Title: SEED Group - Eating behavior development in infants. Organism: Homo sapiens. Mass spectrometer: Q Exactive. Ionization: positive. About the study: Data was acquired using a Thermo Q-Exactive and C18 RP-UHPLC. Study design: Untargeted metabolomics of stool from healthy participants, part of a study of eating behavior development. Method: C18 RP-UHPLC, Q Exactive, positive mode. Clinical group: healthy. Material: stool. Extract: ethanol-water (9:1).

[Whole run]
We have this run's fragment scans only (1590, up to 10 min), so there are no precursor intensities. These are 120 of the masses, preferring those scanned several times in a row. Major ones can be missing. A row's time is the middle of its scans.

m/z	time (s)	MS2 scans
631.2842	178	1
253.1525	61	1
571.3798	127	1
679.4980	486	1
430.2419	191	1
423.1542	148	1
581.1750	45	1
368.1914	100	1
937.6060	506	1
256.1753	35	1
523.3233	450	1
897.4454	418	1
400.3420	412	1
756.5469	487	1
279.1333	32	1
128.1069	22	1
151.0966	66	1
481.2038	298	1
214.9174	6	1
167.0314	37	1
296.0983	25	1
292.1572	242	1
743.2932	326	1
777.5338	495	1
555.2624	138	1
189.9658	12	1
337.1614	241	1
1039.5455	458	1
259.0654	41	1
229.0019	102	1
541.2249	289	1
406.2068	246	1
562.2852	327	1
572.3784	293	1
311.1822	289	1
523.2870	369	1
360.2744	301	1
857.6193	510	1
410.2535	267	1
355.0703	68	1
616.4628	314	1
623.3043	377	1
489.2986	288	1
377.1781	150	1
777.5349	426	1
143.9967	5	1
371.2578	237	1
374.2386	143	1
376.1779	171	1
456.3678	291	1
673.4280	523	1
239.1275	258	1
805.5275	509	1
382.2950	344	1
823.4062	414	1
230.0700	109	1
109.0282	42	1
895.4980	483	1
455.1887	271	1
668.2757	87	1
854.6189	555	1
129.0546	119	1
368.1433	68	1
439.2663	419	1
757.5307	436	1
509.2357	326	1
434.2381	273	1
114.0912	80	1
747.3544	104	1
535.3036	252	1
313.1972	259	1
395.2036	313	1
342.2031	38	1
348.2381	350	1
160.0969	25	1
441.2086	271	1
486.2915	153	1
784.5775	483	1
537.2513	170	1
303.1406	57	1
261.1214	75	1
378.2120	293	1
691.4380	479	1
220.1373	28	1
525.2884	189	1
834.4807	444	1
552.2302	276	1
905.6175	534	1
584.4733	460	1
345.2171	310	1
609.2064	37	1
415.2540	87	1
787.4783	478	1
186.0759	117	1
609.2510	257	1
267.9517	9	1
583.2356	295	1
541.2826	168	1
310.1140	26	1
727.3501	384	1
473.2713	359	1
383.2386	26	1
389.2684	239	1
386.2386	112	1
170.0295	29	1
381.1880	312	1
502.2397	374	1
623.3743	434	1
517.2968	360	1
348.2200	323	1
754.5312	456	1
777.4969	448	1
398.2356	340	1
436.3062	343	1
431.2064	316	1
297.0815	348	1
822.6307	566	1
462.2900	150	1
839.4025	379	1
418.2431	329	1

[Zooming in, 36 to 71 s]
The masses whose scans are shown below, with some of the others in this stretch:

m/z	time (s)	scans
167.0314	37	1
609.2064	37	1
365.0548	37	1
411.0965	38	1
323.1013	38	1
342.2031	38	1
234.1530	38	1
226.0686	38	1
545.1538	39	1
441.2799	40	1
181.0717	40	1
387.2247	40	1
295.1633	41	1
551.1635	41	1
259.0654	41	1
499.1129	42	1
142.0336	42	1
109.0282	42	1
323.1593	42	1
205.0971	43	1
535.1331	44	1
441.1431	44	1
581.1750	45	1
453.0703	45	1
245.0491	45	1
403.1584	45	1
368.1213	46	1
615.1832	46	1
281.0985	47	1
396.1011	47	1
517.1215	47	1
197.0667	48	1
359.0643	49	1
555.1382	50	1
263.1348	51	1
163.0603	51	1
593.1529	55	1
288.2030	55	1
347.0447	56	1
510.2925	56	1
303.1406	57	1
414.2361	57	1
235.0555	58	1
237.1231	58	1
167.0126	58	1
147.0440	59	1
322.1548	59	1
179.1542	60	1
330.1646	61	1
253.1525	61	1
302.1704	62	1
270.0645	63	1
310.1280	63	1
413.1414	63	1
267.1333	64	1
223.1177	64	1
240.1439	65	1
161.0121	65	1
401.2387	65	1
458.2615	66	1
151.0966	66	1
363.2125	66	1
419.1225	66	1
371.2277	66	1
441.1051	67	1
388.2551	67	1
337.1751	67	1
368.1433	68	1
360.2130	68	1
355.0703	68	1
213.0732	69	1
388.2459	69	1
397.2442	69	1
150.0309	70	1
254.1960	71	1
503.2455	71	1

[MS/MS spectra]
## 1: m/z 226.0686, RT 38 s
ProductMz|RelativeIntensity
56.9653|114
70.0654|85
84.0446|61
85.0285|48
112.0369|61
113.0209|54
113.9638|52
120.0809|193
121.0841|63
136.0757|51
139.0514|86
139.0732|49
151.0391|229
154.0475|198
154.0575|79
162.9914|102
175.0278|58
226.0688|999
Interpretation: Composition C8H13NNaO5+; not identified further. Another ion of the same compound would help confirm this.
Annotated peaks:
  70.0654 C4H8N+
  84.0446 C4H6NO+
  85.0285 C4H5O2+
  112.0369 C3H7NNaO2+
  113.0209 C3H6NaO3+
  139.0732 C6H12NaO2+
  151.0391 C8H7O3+
  154.0475 C5H9NNaO3+
  226.0688 precursor

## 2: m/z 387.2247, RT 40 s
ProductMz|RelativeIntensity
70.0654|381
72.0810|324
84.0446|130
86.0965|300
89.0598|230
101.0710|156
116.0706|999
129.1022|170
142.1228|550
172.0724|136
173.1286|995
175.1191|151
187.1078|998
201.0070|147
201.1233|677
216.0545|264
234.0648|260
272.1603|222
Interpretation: Likely formula C17H30N4O6 ([M+H]+, ion C17H31N4O6+). Class: Polypeptides.
Annotated peaks:
  70.0654 C4H8N+
  72.0810 C4H10N+
  84.0446 C4H6NO+
  86.0965 C5H12N+
  89.0598 C4H9O2+
  101.0710 C4H9N2O+
  116.0706 C5H10NO2+
  129.1022 C6H13N2O+
  142.1228 C8H16NO+
  172.0724 C6H10N3O3+
  173.1286 C8H17N2O2+
  175.1191 C6H15N4O2+
  187.1078 C8H15N2O3+
  201.1233 C9H17N2O3+
  272.1603 C12H22N3O4+
Structure candidates for C17H30N4O6 [M+H]+, most likely first:
  CC(C)CC(NC(=O)C(N)CO)C(=O)NC(C)C(=O)N1CCCC1C(=O)O (in silico) (0.07)
  CCC(C)C(NC(=O)C(N)CO)C(=O)NC(C)C(=O)N1CCCC1C(=O)O (in silico) (0.05)
  none of these (0.88)

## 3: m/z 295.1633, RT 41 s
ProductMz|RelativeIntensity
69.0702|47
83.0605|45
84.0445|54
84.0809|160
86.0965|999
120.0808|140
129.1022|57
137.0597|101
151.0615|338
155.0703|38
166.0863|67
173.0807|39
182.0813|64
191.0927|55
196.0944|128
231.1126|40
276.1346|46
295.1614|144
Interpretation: Tentatively H-Leu-Tyr-OH, CC(C)CC(N)C(=O)NC(Cc1ccc(O)cc1)C(=O)O or a related isomer (C15H22N2O4, [M+H]+). Class: Carboxylic acids and derivatives.
Annotated peaks:
  69.0702 C5H9+
  83.0605 C4H7N2+
  84.0445 C4H6NO+
  84.0809 C5H10N+
  86.0965 C5H12N+
  120.0808 C8H10N+
  129.1022 C6H13N2O+
  137.0597 C8H9O2+
  166.0863 C9H12NO2+
  182.0813 C9H12NO3+

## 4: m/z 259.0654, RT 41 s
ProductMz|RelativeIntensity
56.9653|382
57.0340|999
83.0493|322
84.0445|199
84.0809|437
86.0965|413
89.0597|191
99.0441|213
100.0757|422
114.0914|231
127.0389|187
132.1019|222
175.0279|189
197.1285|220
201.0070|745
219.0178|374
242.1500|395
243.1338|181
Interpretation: By mass alone: 127.0389 C6H7O3+, 99.0441 C5H7O2+, 89.0597 C4H9O2+, 83.0493 C5H7O+, 57.0340 C3H5O+. No confident formula. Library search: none.

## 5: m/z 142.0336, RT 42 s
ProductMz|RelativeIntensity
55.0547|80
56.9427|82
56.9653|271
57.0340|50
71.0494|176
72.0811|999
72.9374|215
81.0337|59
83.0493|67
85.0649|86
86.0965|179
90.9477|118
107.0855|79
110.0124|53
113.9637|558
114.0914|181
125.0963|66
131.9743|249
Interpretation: By mass alone: 83.0493 C5H7O+, 81.0337 C5H5O+, 55.0547 C4H7+. No confident formula. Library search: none.

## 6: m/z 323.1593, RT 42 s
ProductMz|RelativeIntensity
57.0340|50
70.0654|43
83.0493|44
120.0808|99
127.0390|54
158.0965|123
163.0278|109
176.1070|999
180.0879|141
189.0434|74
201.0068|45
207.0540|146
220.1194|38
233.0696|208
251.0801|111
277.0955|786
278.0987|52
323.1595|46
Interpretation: Likely formula C16H22N2O5 ([M+H]+, ion C16H23N2O5+). This scan alone may not settle the call.
Annotated peaks:
  57.0340 C3H5O+
  70.0654 C4H8N+
  83.0493 C5H7O+
  120.0808 C8H10N+
  127.0390 C6H7O3+
  158.0965 C11H12N+
  176.1070 C11H14NO+
  277.0955 C14H15NO5+•
  323.1595 precursor

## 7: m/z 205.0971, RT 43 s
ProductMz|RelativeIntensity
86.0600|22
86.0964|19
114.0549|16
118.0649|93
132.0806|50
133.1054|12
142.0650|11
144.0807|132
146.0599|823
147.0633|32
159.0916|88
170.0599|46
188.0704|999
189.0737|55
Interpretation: Putatively Tryptophan (C11H12N2O2, [M+H]+): C(N)(Cc1c[nH]c2ccccc12)C(=O)O Ambiguous: O=C(O)CNCc1c[nH]c2ccccc12 fits too.
Annotated peaks:
  118.0649 C8H8N+
  132.0806 C9H10N+
  142.0650 C10H8N+
  144.0807 C10H10N+
  146.0599 C9H8NO+
  159.0916 C10H11N2+
  170.0599 C11H8NO+
  188.0704 C11H10NO2+

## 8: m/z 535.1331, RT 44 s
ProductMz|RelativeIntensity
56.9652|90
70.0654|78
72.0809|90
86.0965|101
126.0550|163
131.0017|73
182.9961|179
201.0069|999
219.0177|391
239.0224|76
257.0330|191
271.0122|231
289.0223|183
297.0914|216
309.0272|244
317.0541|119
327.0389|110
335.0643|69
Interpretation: By mass alone: 126.0550 C6H8NO2+, 86.0965 C5H12N+, 72.0809 C4H10N+, 70.0654 C4H8N+. No confident formula. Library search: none.

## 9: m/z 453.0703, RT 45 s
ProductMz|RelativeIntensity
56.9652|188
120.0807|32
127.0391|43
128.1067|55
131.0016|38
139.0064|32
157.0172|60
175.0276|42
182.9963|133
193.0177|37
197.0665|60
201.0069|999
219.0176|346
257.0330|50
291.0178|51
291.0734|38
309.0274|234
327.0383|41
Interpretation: By mass alone: 128.1067 C7H14NO+. Formula candidates: C17H17N4O9S+ 0.15. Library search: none.

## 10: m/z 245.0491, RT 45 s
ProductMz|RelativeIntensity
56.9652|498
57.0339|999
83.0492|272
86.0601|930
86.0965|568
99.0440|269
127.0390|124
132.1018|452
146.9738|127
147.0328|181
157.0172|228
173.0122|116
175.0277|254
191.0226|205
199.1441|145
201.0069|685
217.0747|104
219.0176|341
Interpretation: By mass alone: 127.0390 C6H7O3+, 99.0440 C5H7O2+, 83.0492 C5H7O+, 57.0339 C3H5O+. No confident formula. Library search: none.

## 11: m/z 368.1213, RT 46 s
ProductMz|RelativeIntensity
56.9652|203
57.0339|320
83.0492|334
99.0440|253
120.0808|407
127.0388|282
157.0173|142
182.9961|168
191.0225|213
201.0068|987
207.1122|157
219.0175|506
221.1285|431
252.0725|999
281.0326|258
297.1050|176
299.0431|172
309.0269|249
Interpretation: By mass alone: 127.0388 C6H7O3+, 120.0808 C8H10N+, 99.0440 C5H7O2+, 83.0492 C5H7O+, 57.0339 C3H5O+. No confident formula. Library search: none.

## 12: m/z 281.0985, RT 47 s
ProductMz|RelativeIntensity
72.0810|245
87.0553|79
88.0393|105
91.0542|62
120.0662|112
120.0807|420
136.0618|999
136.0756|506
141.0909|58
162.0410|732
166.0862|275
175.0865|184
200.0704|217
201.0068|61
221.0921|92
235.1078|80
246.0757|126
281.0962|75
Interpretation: Likely formula C10H12N6O4 ([M+H]+, ion C10H13N6O4+).
Annotated peaks:
  72.0810 C4H10N+
  87.0553 C3H7N2O+
  88.0393 C3H6NO2+
  120.0662 C4H10NO3+
  136.0618 C5H6N5+
  162.0410 C6H4N5O+
  281.0962 precursor
Structure candidates for C10H12N6O4 [M+H]+, most likely first:
  3-hydroxy-2-(7H-purin-6-ylcarbamoylamino)butanoic acid, CC(O)C(NC(=O)Nc1ncnc2nc[nH]c12)C(=O)O (0.47)
  none of these (0.53)

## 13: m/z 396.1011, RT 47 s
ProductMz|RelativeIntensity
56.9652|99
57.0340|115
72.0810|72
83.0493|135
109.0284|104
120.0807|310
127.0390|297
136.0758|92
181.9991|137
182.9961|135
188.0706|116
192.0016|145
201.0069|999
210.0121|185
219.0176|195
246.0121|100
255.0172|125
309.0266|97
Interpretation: By mass alone: 136.0758 C8H10NO+, 127.0390 C6H7O3+, 120.0807 C8H10N+, 109.0284 C6H5O2+, 83.0493 C5H7O+, 72.0810 C4H10N+, 57.0340 C3H5O+. No confident formula. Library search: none.

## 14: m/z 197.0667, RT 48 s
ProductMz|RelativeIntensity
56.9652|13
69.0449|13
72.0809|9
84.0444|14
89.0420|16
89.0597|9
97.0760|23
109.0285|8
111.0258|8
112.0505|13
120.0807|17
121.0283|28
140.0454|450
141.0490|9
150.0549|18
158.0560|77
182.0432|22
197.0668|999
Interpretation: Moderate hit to 1,7-dimethyluric acid, Cn1c(=O)[nH]c2[nH]c(=O)n(C)c2c1=O; C7H8N4O3 as [M+H]+. The formula is firmer than the structure.
Annotated peaks:
  69.0449 C3H5N2+
  112.0505 C4H6N3O+
  140.0454 C5H6N3O2+
  158.0560 C5H8N3O3+
  197.0668 precursor

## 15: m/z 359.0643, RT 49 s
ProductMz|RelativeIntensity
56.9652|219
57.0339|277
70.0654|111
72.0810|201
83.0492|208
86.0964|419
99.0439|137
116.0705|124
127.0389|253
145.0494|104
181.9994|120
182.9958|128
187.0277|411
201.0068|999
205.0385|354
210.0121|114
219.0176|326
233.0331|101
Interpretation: By mass alone: 127.0389 C6H7O3+, 116.0705 C5H10NO2+, 99.0439 C5H7O2+, 86.0964 C5H12N+, 83.0492 C5H7O+, 72.0810 C4H10N+, 70.0654 C4H8N+, 57.0339 C3H5O+. No confident formula. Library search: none.

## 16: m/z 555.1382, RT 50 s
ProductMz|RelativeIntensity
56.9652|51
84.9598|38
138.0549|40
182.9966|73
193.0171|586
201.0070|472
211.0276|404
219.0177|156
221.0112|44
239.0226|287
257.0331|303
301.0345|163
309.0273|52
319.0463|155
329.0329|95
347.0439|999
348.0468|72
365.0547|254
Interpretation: Formula candidates: C22H27N4O11S+ 0.14. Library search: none.

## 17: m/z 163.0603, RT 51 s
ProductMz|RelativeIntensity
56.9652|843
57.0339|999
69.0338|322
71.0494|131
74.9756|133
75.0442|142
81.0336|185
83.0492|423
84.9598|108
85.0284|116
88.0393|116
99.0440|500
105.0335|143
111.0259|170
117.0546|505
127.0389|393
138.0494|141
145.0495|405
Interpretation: Composition C6H11O5+; not identified further.
Annotated peaks:
  57.0339 C3H5O+
  69.0338 C4H5O+
  71.0494 C4H7O+
  75.0442 C3H7O2+
  81.0336 C5H5O+
  83.0492 C5H7O+
  85.0284 C4H5O2+
  99.0440 C5H7O2+
  117.0546 C5H9O3+
  127.0389 C6H7O3+
  145.0495 C6H9O4+

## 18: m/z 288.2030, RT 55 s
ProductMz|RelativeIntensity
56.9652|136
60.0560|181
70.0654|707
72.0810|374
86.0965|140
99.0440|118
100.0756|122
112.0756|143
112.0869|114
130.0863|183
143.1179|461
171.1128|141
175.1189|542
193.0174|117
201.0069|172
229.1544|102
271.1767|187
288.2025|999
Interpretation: Best ion formula, uncertain: C12H26N5O3+.
Annotated peaks:
  70.0654 C4H8N+
  72.0810 C4H10N+
  86.0965 C5H12N+
  99.0440 C5H7O2+
  100.0756 C5H10NO+
  112.0756 C6H10NO+
  112.0869 C5H10N3+
  130.0863 C6H12NO2+
  143.1179 C7H15N2O+
  171.1128 C8H15N2O2+
  175.1189 C6H15N4O2+
  229.1544 C11H21N2O3+
  271.1767 C12H23N4O3+
  288.2025 precursor

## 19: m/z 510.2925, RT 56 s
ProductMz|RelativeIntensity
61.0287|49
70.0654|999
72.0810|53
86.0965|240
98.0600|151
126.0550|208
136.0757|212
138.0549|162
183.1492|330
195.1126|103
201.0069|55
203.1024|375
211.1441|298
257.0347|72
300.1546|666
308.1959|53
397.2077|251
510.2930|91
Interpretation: Likely formula C24H39N5O7 ([M+H]+, ion C24H40N5O7+).
Annotated peaks:
  61.0287 C2H5O2+
  70.0654 C4H8N+
  72.0810 C4H10N+
  86.0965 C5H12N+
  98.0600 C5H8NO+
  126.0550 C6H8NO2+
  136.0757 C8H10NO+
  138.0549 C7H8NO2+
  183.1492 C10H19N2O+
  195.1126 C10H15N2O2+
  203.1024 C8H15N2O4+
  211.1441 C11H19N2O2+
  300.1546 C13H22N3O5+
  308.1959 C16H26N3O3+
  397.2077 C18H29N4O6+
  510.2930 precursor

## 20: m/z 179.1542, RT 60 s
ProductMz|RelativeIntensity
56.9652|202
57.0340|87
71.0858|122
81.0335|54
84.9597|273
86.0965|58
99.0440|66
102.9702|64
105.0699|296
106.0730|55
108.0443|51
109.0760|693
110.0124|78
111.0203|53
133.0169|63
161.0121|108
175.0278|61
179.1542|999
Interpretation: Composition C11H19N2+; not identified further.
Annotated peaks:
  71.0858 C5H11+
  86.0965 C5H12N+
  105.0699 C8H9+
  109.0760 C6H9N2+
  179.1542 precursor

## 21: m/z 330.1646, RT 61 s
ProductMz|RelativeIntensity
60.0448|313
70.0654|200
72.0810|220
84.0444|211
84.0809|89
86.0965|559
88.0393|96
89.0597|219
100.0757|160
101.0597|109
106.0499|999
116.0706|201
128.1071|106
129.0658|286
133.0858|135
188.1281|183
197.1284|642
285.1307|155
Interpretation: Composition C14H24N3O6+; not identified further.
Annotated peaks:
  60.0448 C2H6NO+
  70.0654 C4H8N+
  72.0810 C4H10N+
  84.0444 C4H6NO+
  84.0809 C5H10N+
  86.0965 C5H12N+
  88.0393 C3H6NO2+
  89.0597 C4H9O2+
  100.0757 C5H10NO+
  101.0597 C5H9O2+
  106.0499 C3H8NO3+
  116.0706 C5H10NO2+
  128.1071 C7H14NO+
  129.0658 C5H9N2O2+
  188.1281 C9H18NO3+
  197.1284 C10H17N2O2+
  285.1307 C12H19N3O5+•

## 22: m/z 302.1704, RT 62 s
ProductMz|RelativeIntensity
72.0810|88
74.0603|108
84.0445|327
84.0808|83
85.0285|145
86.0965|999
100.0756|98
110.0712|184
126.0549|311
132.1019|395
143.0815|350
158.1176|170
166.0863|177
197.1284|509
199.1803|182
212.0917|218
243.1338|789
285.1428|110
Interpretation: Likely formula C13H23N3O5 ([M+H]+, ion C13H24N3O5+). Class: Carboxylic acids and derivatives.
Annotated peaks:
  72.0810 C4H10N+
  74.0603 C3H8NO+
  84.0445 C4H6NO+
  84.0808 C5H10N+
  85.0285 C4H5O2+
  86.0965 C5H12N+
  100.0756 C5H10NO+
  110.0712 C5H8N3+
  126.0549 C6H8NO2+
  132.1019 C6H14NO2+
  143.0815 C6H11N2O2+
  158.1176 C8H16NO2+
  166.0863 C9H12NO2+
  197.1284 C10H17N2O2+
  199.1803 C11H23N2O+
  212.0917 C10H14NO4+
  243.1338 C11H19N2O4+

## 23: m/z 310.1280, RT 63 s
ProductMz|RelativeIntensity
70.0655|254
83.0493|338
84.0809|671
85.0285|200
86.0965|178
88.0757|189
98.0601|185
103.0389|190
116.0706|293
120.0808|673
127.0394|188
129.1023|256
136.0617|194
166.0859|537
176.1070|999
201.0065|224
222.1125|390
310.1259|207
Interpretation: Likely formula C15H19NO6 ([M+H]+, ion C15H20NO6+). Class: Carboxylic acids and derivatives.
Annotated peaks:
  70.0655 C4H8N+
  83.0493 C5H7O+
  84.0809 C5H10N+
  85.0285 C4H5O2+
  86.0965 C5H12N+
  88.0757 C4H10NO+
  98.0601 C5H8NO+
  103.0389 C4H7O3+
  116.0706 C5H10NO2+
  120.0808 C8H10N+
  127.0394 C6H7O3+
  166.0859 C9H12NO2+
  176.1070 C11H14NO+
  222.1125 C12H16NO3+
  310.1259 precursor

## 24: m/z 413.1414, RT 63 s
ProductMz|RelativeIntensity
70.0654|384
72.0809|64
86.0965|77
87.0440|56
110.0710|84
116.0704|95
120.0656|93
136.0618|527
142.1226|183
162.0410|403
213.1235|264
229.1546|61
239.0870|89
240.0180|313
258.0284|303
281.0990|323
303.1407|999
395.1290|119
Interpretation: Best ion formula, uncertain: C15H21N6O8+.
Annotated peaks:
  70.0654 C4H8N+
  72.0809 C4H10N+
  86.0965 C5H12N+
  87.0440 C4H7O2+
  110.0710 C5H8N3+
  116.0704 C5H10NO2+
  120.0656 C4H10NO3+
  136.0618 C5H6N5+
  142.1226 C8H16NO+
  162.0410 C6H4N5O+
  213.1235 C10H17N2O3+
  239.0870 C7H15N2O7+
  281.0990 C10H13N6O4+

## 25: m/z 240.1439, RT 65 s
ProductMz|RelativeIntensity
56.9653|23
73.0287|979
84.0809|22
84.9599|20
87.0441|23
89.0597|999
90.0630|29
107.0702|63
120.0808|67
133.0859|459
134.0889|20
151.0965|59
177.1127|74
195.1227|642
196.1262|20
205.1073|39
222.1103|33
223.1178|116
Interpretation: Composition C9H22NO6+; not identified further.
Annotated peaks:
  73.0287 C3H5O2+
  89.0597 C4H9O2+
  107.0702 C4H11O3+
  151.0965 C6H15O4+
  177.1127 C8H17O4+
  195.1227 C8H19O5+
  223.1178 C9H19O6+

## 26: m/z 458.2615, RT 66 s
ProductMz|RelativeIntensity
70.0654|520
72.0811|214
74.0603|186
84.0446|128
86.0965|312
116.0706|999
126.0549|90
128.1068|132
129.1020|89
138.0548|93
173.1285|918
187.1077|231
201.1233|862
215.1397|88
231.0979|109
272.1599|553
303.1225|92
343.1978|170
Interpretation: Likely formula C20H35N5O7 ([M+H]+, ion C20H36N5O7+).
Annotated peaks:
  70.0654 C4H8N+
  72.0811 C4H10N+
  74.0603 C3H8NO+
  84.0446 C4H6NO+
  86.0965 C5H12N+
  116.0706 C5H10NO2+
  126.0549 C6H8NO2+
  128.1068 C7H14NO+
  129.1020 C6H13N2O+
  138.0548 C7H8NO2+
  173.1285 C8H17N2O2+
  187.1077 C8H15N2O3+
  201.1233 C9H17N2O3+
  215.1397 C10H19N2O3+
  231.0979 C9H15N2O5+
  272.1599 C12H22N3O4+
  303.1225 C17H19O5+
  343.1978 C15H27N4O5+

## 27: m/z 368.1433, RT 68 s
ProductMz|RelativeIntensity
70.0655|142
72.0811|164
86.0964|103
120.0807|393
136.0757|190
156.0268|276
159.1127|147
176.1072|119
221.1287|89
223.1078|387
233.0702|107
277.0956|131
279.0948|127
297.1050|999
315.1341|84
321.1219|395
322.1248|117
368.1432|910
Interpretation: Likely formula C14H23N3O7 ([M+Na]+, ion C14H23N3NaO7+). Another ion of the same compound would help confirm this.
Annotated peaks:
  70.0655 C4H8N+
  72.0811 C4H10N+
  86.0964 C5H12N+
  120.0807 C8H10N+
  136.0757 C8H10NO+
  156.0268 C4H7NNaO4+
  159.1127 C7H15N2O2+
  176.1072 C11H14NO+
  221.1287 C12H17N2O2+
  223.1078 C11H15N2O3+
  277.0956 C14H15NO5+•
  279.0948 C11H16N2NaO5+
  297.1050 C11H18N2NaO6+
  368.1432 precursor

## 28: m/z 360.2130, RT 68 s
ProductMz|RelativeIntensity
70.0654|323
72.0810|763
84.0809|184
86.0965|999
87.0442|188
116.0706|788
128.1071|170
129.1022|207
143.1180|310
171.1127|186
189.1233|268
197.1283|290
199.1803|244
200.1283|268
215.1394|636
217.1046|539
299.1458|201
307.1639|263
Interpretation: Likely formula C16H29N3O6 ([M+H]+, ion C16H30N3O6+).
Annotated peaks:
  70.0654 C4H8N+
  72.0810 C4H10N+
  84.0809 C5H10N+
  86.0965 C5H12N+
  87.0442 C4H7O2+
  116.0706 C5H10NO2+
  128.1071 C7H14NO+
  129.1022 C6H13N2O+
  143.1180 C7H15N2O+
  171.1127 C8H15N2O2+
  189.1233 C8H17N2O3+
  197.1283 C10H17N2O2+
  199.1803 C11H23N2O+
  200.1283 C10H18NO3+
  215.1394 C10H19N2O3+
  307.1639 C16H23N2O4+

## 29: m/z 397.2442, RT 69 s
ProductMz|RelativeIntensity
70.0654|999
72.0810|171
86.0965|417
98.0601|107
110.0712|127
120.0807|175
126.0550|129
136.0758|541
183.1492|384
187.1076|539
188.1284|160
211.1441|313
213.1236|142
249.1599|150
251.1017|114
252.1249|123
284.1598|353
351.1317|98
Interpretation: Likely formula C19H32N4O5 ([M+H]+, ion C19H33N4O5+). Class: Polypeptides.
Annotated peaks:
  70.0654 C4H8N+
  72.0810 C4H10N+
  86.0965 C5H12N+
  98.0601 C5H8NO+
  110.0712 C5H8N3+
  120.0807 C8H10N+
  126.0550 C6H8NO2+
  136.0758 C8H10NO+
  183.1492 C10H19N2O+
  187.1076 C8H15N2O3+
  188.1284 C9H18NO3+
  211.1441 C11H19N2O2+
  213.1236 C10H17N2O3+
  249.1599 C14H21N2O2+
  251.1017 C12H15N2O4+
  252.1249 C16H16N2O+•
  284.1598 C13H22N3O4+
Structure candidates for C19H32N4O5 [M+H]+, most likely first:
  CC(C)CC(N)C(=O)N1CCCC1C(=O)N1CCCC1C(=O)NC(C)C(=O)O (in silico) (0.07)
  CCC(C)C(N)C(=O)N1CCCC1C(=O)N1CCCC1C(=O)NC(C)C(=O)O (in silico) (0.07)
  none of these (0.86)

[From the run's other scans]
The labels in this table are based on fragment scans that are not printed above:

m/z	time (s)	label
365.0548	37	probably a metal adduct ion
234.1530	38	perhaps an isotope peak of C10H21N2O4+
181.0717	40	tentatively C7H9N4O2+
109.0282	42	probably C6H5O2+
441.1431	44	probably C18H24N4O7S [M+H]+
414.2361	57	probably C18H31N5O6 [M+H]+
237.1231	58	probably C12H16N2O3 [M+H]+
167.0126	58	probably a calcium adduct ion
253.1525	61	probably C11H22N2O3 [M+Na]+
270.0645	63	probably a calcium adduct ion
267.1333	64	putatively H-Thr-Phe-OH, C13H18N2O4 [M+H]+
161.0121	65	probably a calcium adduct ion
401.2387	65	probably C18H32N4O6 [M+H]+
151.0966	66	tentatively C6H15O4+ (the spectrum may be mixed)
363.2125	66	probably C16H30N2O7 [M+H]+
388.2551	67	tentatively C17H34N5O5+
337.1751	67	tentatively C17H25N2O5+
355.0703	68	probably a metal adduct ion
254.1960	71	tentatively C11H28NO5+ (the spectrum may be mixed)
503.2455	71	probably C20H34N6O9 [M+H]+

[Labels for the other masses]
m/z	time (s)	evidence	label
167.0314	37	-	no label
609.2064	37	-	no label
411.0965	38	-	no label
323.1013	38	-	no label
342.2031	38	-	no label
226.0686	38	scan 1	probably C8H13NNaO5+
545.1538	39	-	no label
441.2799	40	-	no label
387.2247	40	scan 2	probably C17H30N4O6 [M+H]+
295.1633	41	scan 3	tentatively H-Leu-Tyr-OH or an isomer, C15H22N2O4 [M+H]+
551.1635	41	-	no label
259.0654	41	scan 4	no label
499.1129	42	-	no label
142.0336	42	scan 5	no label
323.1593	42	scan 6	probably C16H22N2O5 [M+H]+
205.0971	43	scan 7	putatively Tryptophan or an isomer, C11H12N2O2 [M+H]+
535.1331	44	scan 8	no label
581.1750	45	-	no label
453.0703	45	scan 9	no label
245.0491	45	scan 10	no label
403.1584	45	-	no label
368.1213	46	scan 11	no label
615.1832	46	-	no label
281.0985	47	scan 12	probably C10H12N6O4 [M+H]+
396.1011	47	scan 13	no label
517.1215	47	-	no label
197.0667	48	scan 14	tentatively 1,7-dimethyluric acid or an isomer, C7H8N4O3 [M+H]+
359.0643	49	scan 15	no label
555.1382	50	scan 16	no label
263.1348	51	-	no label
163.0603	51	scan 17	C6H11O5+
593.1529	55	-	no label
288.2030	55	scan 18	tentatively C12H26N5O3+
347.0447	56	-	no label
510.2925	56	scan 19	probably C24H39N5O7 [M+H]+
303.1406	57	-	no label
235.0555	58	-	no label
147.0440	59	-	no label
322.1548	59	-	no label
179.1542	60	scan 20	C11H19N2+
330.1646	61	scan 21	C14H24N3O6+
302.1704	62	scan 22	probably C13H23N3O5 [M+H]+
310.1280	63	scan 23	probably C15H19NO6 [M+H]+
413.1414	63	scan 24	tentatively C15H21N6O8+
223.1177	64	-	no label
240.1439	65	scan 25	C9H22NO6+
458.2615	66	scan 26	probably C20H35N5O7 [M+H]+
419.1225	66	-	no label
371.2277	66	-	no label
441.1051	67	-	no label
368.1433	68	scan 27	probably C14H23N3O7 [M+Na]+
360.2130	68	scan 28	probably C16H29N3O6 [M+H]+
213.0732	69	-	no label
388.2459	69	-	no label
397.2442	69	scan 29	probably C19H32N4O5 [M+H]+
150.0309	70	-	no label